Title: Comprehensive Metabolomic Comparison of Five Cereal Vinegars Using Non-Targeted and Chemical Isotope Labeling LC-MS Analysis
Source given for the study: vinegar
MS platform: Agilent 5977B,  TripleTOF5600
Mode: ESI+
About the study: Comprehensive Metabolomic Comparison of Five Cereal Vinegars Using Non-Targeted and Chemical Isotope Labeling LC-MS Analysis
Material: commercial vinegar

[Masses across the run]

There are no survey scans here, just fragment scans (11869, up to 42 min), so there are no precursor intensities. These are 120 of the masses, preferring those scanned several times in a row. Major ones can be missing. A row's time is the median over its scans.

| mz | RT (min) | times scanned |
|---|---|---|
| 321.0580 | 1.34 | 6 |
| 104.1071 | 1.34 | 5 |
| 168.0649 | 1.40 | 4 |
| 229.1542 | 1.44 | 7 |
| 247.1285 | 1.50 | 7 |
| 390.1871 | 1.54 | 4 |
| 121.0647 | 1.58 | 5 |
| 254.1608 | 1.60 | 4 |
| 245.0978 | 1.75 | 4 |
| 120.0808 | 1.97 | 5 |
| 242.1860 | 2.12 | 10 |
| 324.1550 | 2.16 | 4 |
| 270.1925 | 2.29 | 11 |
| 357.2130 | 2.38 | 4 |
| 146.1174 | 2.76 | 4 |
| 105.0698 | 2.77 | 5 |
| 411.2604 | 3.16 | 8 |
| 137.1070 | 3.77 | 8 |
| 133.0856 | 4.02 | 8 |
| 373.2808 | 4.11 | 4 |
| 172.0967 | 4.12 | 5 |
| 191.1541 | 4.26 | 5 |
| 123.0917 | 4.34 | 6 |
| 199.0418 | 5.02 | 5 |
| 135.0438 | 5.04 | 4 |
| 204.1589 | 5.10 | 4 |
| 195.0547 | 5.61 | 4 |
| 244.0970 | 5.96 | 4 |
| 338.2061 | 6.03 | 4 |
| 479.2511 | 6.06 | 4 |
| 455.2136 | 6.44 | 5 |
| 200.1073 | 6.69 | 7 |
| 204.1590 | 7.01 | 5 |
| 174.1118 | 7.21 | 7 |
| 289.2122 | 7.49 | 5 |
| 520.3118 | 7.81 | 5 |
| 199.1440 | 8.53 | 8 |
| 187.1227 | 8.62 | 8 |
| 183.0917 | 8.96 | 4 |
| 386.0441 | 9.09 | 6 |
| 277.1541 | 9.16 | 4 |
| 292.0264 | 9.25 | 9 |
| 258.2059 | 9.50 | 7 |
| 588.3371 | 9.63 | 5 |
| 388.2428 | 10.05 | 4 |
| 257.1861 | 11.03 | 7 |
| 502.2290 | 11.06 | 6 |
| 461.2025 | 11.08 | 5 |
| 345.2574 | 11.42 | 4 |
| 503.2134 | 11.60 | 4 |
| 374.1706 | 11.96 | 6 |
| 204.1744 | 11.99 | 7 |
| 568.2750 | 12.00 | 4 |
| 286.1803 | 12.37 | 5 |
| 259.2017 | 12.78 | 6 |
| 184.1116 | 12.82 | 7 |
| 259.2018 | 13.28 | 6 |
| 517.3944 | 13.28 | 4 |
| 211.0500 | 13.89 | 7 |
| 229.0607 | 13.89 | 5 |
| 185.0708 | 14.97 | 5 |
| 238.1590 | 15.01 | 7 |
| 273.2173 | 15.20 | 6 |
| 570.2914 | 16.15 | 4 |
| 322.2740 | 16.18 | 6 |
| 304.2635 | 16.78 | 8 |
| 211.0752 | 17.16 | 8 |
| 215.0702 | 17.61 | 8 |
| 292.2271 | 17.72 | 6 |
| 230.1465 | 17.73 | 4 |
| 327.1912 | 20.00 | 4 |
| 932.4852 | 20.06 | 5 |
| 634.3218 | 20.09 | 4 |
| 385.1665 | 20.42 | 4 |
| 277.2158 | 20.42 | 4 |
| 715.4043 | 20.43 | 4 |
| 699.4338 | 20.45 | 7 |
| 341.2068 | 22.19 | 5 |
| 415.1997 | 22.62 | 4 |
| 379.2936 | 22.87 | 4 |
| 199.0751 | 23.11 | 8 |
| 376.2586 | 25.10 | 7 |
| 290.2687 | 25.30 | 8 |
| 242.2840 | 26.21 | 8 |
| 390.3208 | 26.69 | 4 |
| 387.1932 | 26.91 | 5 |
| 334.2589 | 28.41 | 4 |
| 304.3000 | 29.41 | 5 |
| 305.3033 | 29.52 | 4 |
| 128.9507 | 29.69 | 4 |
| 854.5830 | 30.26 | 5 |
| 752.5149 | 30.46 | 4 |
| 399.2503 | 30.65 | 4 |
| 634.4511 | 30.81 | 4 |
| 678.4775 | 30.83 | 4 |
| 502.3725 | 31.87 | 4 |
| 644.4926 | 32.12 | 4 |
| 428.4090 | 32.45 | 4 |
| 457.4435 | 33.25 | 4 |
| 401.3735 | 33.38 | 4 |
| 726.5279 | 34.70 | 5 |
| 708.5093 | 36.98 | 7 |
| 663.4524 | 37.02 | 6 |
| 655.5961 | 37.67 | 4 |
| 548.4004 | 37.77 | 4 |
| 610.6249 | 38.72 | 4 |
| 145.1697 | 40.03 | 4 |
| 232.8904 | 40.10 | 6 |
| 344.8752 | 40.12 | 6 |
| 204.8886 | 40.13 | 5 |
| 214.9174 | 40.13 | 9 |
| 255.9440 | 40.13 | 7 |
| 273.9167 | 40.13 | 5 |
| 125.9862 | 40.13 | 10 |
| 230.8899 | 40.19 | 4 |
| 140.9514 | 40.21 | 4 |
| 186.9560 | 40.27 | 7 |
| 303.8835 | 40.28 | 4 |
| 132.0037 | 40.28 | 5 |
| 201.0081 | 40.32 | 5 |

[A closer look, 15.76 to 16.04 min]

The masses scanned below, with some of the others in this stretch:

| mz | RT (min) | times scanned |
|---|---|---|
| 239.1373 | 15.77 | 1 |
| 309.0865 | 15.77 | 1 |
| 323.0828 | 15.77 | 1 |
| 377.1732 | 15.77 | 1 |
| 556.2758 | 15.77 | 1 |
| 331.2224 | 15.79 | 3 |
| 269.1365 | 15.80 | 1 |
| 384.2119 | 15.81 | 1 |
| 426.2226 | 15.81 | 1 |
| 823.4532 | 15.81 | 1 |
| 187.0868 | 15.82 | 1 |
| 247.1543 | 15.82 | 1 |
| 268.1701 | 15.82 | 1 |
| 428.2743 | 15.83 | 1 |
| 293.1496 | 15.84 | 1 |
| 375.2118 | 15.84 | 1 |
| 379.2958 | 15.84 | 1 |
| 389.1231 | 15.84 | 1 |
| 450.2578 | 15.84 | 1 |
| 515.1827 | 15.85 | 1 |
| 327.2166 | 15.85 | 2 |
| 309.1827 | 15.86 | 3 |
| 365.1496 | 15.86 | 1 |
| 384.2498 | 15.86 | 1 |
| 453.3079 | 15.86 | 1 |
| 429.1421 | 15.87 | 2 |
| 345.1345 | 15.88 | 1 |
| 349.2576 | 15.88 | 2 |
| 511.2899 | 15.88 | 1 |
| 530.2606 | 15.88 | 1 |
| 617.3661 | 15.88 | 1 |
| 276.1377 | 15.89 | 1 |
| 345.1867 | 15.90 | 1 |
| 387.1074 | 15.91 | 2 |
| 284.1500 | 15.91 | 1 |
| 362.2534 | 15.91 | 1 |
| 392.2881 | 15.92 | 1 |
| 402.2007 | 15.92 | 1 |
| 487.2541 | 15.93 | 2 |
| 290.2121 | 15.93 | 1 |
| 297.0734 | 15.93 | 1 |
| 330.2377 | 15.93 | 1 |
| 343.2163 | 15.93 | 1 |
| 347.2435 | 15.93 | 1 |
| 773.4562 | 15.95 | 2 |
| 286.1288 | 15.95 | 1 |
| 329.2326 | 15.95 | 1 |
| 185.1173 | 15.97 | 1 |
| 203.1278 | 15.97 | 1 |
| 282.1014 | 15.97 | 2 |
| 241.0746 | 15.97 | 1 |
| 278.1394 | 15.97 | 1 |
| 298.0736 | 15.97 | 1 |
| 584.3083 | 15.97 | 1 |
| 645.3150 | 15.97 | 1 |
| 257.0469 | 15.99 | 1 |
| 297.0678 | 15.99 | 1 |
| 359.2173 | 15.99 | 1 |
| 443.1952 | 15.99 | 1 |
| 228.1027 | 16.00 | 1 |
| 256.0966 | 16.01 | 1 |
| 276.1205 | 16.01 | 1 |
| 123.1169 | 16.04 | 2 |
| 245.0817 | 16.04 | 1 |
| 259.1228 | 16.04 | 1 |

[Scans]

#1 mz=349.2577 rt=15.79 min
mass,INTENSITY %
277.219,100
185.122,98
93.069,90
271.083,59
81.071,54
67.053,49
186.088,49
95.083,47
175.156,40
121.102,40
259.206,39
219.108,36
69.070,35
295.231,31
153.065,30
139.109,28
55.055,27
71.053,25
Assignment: Ion formula probably C18H37O6+.

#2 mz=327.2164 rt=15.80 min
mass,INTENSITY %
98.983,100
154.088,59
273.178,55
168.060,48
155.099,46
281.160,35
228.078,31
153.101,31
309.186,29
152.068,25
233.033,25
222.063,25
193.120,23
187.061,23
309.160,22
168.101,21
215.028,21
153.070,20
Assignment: No annotation.

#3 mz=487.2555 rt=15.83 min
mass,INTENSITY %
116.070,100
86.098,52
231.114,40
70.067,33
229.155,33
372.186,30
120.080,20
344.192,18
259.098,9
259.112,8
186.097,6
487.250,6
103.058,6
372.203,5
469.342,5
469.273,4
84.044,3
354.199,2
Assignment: Ion C25H35N4O6+, likely [M+H]+ of C25H34N4O6; structure open. Confidence 0.89. Likely class: Polypeptides.
Candidates for C25H34N4O6 [M+H]+, with the chance of each: CC(C)CC(NC(=O)C(Cc1ccccc1)NC(=O)C1CCC(=O)N1)C(=O)N1CCCC1C(=O)O (in silico): 9%; CCC(C)C(NC(=O)C(Cc1ccccc1)NC(=O)C1CCC(=O)N1)C(=O)N1CCCC1C(=O)O (in silico): 5%; not listed: 86%

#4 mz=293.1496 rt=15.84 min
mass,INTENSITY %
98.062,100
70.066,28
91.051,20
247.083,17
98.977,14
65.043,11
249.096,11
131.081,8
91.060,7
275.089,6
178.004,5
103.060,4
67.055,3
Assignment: Ion formula probably C15H21N2O4+.

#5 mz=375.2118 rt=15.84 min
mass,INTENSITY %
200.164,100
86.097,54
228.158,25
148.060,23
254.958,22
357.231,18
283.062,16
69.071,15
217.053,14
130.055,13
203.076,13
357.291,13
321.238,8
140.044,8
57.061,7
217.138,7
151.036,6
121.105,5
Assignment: Ion formula probably C17H31N2O7+. Confidence 0.57.

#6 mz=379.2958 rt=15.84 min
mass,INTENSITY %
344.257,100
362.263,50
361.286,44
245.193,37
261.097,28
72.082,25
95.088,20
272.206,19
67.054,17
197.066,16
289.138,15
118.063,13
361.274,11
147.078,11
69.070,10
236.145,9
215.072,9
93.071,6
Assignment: Ion formula probably C22H39N2O3+.

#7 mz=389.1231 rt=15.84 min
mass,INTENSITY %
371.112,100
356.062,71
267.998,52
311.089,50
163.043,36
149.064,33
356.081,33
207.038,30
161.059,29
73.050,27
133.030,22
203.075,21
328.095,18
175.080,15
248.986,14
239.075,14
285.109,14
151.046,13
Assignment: Ion formula probably C20H21O8+. This spectrum alone may not be enough to confirm it.

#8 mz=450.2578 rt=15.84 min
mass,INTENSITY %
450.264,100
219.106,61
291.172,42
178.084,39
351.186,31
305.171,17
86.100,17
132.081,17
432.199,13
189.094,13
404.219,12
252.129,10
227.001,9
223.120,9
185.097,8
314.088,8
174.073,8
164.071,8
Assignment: Precursor loses C2H6O to 404.219. Small ions: 132.081 C9H10N+.

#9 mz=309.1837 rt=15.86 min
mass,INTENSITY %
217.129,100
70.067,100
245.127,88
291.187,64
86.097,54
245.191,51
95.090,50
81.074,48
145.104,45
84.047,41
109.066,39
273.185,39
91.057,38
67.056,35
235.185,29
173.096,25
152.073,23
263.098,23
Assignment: Precursor loses C2H2O3 to 235.185. Small ions: 109.066 C7H9O+, 86.097 C5H12N+.

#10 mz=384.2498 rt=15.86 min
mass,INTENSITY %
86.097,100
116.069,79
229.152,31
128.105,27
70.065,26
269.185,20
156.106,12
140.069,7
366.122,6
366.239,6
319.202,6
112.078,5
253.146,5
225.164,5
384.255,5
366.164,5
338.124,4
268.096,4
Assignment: Small ions: 86.097 C5H12N+, 70.065 C4H8N+.

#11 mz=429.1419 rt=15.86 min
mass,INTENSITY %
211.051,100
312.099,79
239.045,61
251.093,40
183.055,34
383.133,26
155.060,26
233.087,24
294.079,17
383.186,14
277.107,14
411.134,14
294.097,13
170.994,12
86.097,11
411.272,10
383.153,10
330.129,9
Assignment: Precursor loses H2O to 411.134. Small ions: 86.097 C5H12N+.

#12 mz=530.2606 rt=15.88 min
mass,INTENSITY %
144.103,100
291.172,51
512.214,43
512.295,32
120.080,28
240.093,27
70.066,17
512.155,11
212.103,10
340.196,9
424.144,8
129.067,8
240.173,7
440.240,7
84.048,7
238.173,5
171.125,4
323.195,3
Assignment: Small ions: 120.080 C8H10N+, 70.066 C4H8N+.

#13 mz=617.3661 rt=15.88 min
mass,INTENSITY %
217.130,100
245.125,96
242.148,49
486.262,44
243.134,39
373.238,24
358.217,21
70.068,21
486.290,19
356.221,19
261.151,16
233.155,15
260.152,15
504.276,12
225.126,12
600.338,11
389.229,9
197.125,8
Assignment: Ion C31H49N6O7+, likely [M+H]+ of C31H48N6O7; structure open. Confidence 0.91. Likely class: Polypeptides.

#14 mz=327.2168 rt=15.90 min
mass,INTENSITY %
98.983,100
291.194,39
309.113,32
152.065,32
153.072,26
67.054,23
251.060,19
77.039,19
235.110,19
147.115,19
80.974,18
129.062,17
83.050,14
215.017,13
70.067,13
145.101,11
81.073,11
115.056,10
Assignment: Small ions: 83.050 C5H7O+, 77.039 C6H5+, 67.054 C5H7+.

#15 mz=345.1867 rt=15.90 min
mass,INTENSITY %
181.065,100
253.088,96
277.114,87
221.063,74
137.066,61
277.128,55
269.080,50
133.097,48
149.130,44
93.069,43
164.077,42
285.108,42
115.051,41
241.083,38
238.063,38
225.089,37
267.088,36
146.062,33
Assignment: Small ions: 133.097 C5H13N2O2+.

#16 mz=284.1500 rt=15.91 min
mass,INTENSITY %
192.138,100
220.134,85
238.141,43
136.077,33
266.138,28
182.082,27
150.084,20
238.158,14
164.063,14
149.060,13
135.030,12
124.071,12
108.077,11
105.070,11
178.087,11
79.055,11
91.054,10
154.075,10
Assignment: Precursor loses CH2O2 + H2O to 220.134. Small ions: 136.077 C8H10NO+, 105.070 C8H9+, 79.055 C6H7+.

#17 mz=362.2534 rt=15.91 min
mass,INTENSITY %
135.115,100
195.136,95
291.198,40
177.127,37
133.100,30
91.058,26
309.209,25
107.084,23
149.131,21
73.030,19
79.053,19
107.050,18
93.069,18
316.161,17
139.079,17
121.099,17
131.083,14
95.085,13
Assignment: Small ions: 107.050 C7H7O+.

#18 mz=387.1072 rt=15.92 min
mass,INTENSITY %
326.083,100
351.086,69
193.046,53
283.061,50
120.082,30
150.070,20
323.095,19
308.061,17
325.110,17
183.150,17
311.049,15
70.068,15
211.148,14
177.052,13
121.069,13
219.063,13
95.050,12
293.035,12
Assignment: Precursor loses 2 H2O to 351.086. Small ions: 120.082 C8H10N+, 95.050 C6H7O+.

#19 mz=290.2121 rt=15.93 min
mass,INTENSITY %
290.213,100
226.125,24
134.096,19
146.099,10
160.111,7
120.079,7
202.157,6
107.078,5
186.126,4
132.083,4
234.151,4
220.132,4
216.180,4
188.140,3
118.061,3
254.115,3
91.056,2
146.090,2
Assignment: Precursor loses C4H8 to 234.151. Small ions: 134.096 C9H12N+.

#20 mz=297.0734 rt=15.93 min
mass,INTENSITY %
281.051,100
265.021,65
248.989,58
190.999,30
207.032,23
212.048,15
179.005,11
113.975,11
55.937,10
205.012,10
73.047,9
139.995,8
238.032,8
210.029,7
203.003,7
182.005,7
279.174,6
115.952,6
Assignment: Likely siloxane background ion. Confidence 0.95.

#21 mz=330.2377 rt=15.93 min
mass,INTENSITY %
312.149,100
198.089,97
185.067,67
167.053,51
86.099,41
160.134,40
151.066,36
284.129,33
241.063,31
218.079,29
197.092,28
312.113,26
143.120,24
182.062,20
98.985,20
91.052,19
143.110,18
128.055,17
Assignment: Ion formula probably C16H32N3O4+. Some main peaks are unassigned, so the spectrum may be mixed.

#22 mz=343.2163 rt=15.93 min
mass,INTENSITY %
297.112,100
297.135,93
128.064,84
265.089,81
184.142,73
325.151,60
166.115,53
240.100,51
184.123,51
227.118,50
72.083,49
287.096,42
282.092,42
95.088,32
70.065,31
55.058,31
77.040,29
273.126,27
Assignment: Small ions: 77.040 C6H5+, 70.065 C4H8N+.

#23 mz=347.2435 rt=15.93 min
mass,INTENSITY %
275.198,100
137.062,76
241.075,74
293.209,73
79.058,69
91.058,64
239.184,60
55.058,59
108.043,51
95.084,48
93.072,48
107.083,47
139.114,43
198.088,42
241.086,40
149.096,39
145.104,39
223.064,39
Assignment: Unassigned.

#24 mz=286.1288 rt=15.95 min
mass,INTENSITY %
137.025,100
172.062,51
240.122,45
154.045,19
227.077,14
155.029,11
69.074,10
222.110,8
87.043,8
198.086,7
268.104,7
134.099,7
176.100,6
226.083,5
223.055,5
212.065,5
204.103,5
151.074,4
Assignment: Ion C13H20NO6+, likely [M+H]+ of C13H19NO6; structure open. Confidence 0.91. Likely class: Carboxylic acids and derivatives.

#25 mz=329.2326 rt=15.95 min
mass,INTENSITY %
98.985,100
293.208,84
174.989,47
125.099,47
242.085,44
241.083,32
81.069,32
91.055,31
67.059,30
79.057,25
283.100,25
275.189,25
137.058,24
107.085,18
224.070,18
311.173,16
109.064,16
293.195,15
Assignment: Ion formula probably C18H33O5+. Some main peaks are unassigned, so the spectrum may be mixed.

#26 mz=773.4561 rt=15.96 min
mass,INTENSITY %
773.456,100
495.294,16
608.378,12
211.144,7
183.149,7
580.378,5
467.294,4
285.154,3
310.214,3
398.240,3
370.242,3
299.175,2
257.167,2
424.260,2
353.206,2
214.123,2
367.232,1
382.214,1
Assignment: Ion C38H61N8O9+, likely [M+H]+ of C38H60N8O9; structure open. Confidence 0.93. Likely class: Polypeptides.

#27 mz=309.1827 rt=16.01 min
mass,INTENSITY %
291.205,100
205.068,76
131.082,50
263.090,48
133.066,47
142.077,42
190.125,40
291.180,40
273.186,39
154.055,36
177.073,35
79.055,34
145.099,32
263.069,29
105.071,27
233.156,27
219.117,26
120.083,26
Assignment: Small ions: 105.071 C8H9+, 79.055 C6H7+.

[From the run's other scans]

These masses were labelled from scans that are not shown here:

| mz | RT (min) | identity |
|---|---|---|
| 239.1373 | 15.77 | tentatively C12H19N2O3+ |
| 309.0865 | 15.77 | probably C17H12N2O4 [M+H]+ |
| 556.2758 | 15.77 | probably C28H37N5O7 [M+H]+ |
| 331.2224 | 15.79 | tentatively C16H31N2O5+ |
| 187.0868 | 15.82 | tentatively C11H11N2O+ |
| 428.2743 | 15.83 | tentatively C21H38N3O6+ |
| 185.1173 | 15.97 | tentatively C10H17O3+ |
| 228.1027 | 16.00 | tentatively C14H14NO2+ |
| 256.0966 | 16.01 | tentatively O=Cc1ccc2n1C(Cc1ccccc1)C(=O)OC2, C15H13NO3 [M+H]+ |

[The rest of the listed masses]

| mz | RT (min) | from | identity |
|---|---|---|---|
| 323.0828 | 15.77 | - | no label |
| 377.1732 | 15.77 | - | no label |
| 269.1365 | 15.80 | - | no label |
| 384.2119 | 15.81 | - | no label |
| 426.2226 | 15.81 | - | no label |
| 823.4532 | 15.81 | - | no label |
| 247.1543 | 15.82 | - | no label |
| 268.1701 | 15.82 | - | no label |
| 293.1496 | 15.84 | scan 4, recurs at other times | tentatively C15H21N2O4+ (perhaps background, or a peak's tail) |
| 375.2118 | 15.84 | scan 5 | tentatively C17H31N2O7+ |
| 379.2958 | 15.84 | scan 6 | tentatively C22H39N2O3+ |
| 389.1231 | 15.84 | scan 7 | tentatively C20H21O8+ |
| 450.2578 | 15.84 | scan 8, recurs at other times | no label (perhaps background, or a peak's tail) |
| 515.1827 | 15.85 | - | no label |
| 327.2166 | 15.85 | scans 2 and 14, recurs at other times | no label (perhaps background, or a peak's tail) |
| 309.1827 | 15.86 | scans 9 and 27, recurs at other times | no label (perhaps background, or a peak's tail) |
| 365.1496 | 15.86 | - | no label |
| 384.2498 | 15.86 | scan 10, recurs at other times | no label (perhaps background, or a peak's tail) |
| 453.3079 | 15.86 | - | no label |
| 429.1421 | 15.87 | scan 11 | no label |
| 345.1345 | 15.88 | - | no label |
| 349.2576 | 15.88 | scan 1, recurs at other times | tentatively C18H37O6+ (perhaps background, or a peak's tail) |
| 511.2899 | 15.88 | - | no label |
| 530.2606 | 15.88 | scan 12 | no label |
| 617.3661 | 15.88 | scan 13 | probably C31H48N6O7 [M+H]+ |
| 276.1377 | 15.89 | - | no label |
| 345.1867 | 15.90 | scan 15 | no label |
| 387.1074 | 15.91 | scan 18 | no label |
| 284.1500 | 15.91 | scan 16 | no label |
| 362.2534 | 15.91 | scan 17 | no label |
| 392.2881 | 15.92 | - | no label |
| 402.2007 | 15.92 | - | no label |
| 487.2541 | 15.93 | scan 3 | probably C25H34N4O6 [M+H]+ |
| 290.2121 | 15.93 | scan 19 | no label |
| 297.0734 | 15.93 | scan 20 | probably a siloxane background ion |
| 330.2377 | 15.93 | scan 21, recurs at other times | tentatively C16H32N3O4+ (the spectrum may be mixed) (perhaps background, or a peak's tail) |
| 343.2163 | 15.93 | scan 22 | no label |
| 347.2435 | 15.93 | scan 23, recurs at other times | no label (perhaps background, or a peak's tail) |
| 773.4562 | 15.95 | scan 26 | probably C38H60N8O9 [M+H]+ |
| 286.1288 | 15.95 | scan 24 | probably C13H19NO6 [M+H]+ |
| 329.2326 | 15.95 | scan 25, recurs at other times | tentatively C18H33O5+ (the spectrum may be mixed) (perhaps background, or a peak's tail) |
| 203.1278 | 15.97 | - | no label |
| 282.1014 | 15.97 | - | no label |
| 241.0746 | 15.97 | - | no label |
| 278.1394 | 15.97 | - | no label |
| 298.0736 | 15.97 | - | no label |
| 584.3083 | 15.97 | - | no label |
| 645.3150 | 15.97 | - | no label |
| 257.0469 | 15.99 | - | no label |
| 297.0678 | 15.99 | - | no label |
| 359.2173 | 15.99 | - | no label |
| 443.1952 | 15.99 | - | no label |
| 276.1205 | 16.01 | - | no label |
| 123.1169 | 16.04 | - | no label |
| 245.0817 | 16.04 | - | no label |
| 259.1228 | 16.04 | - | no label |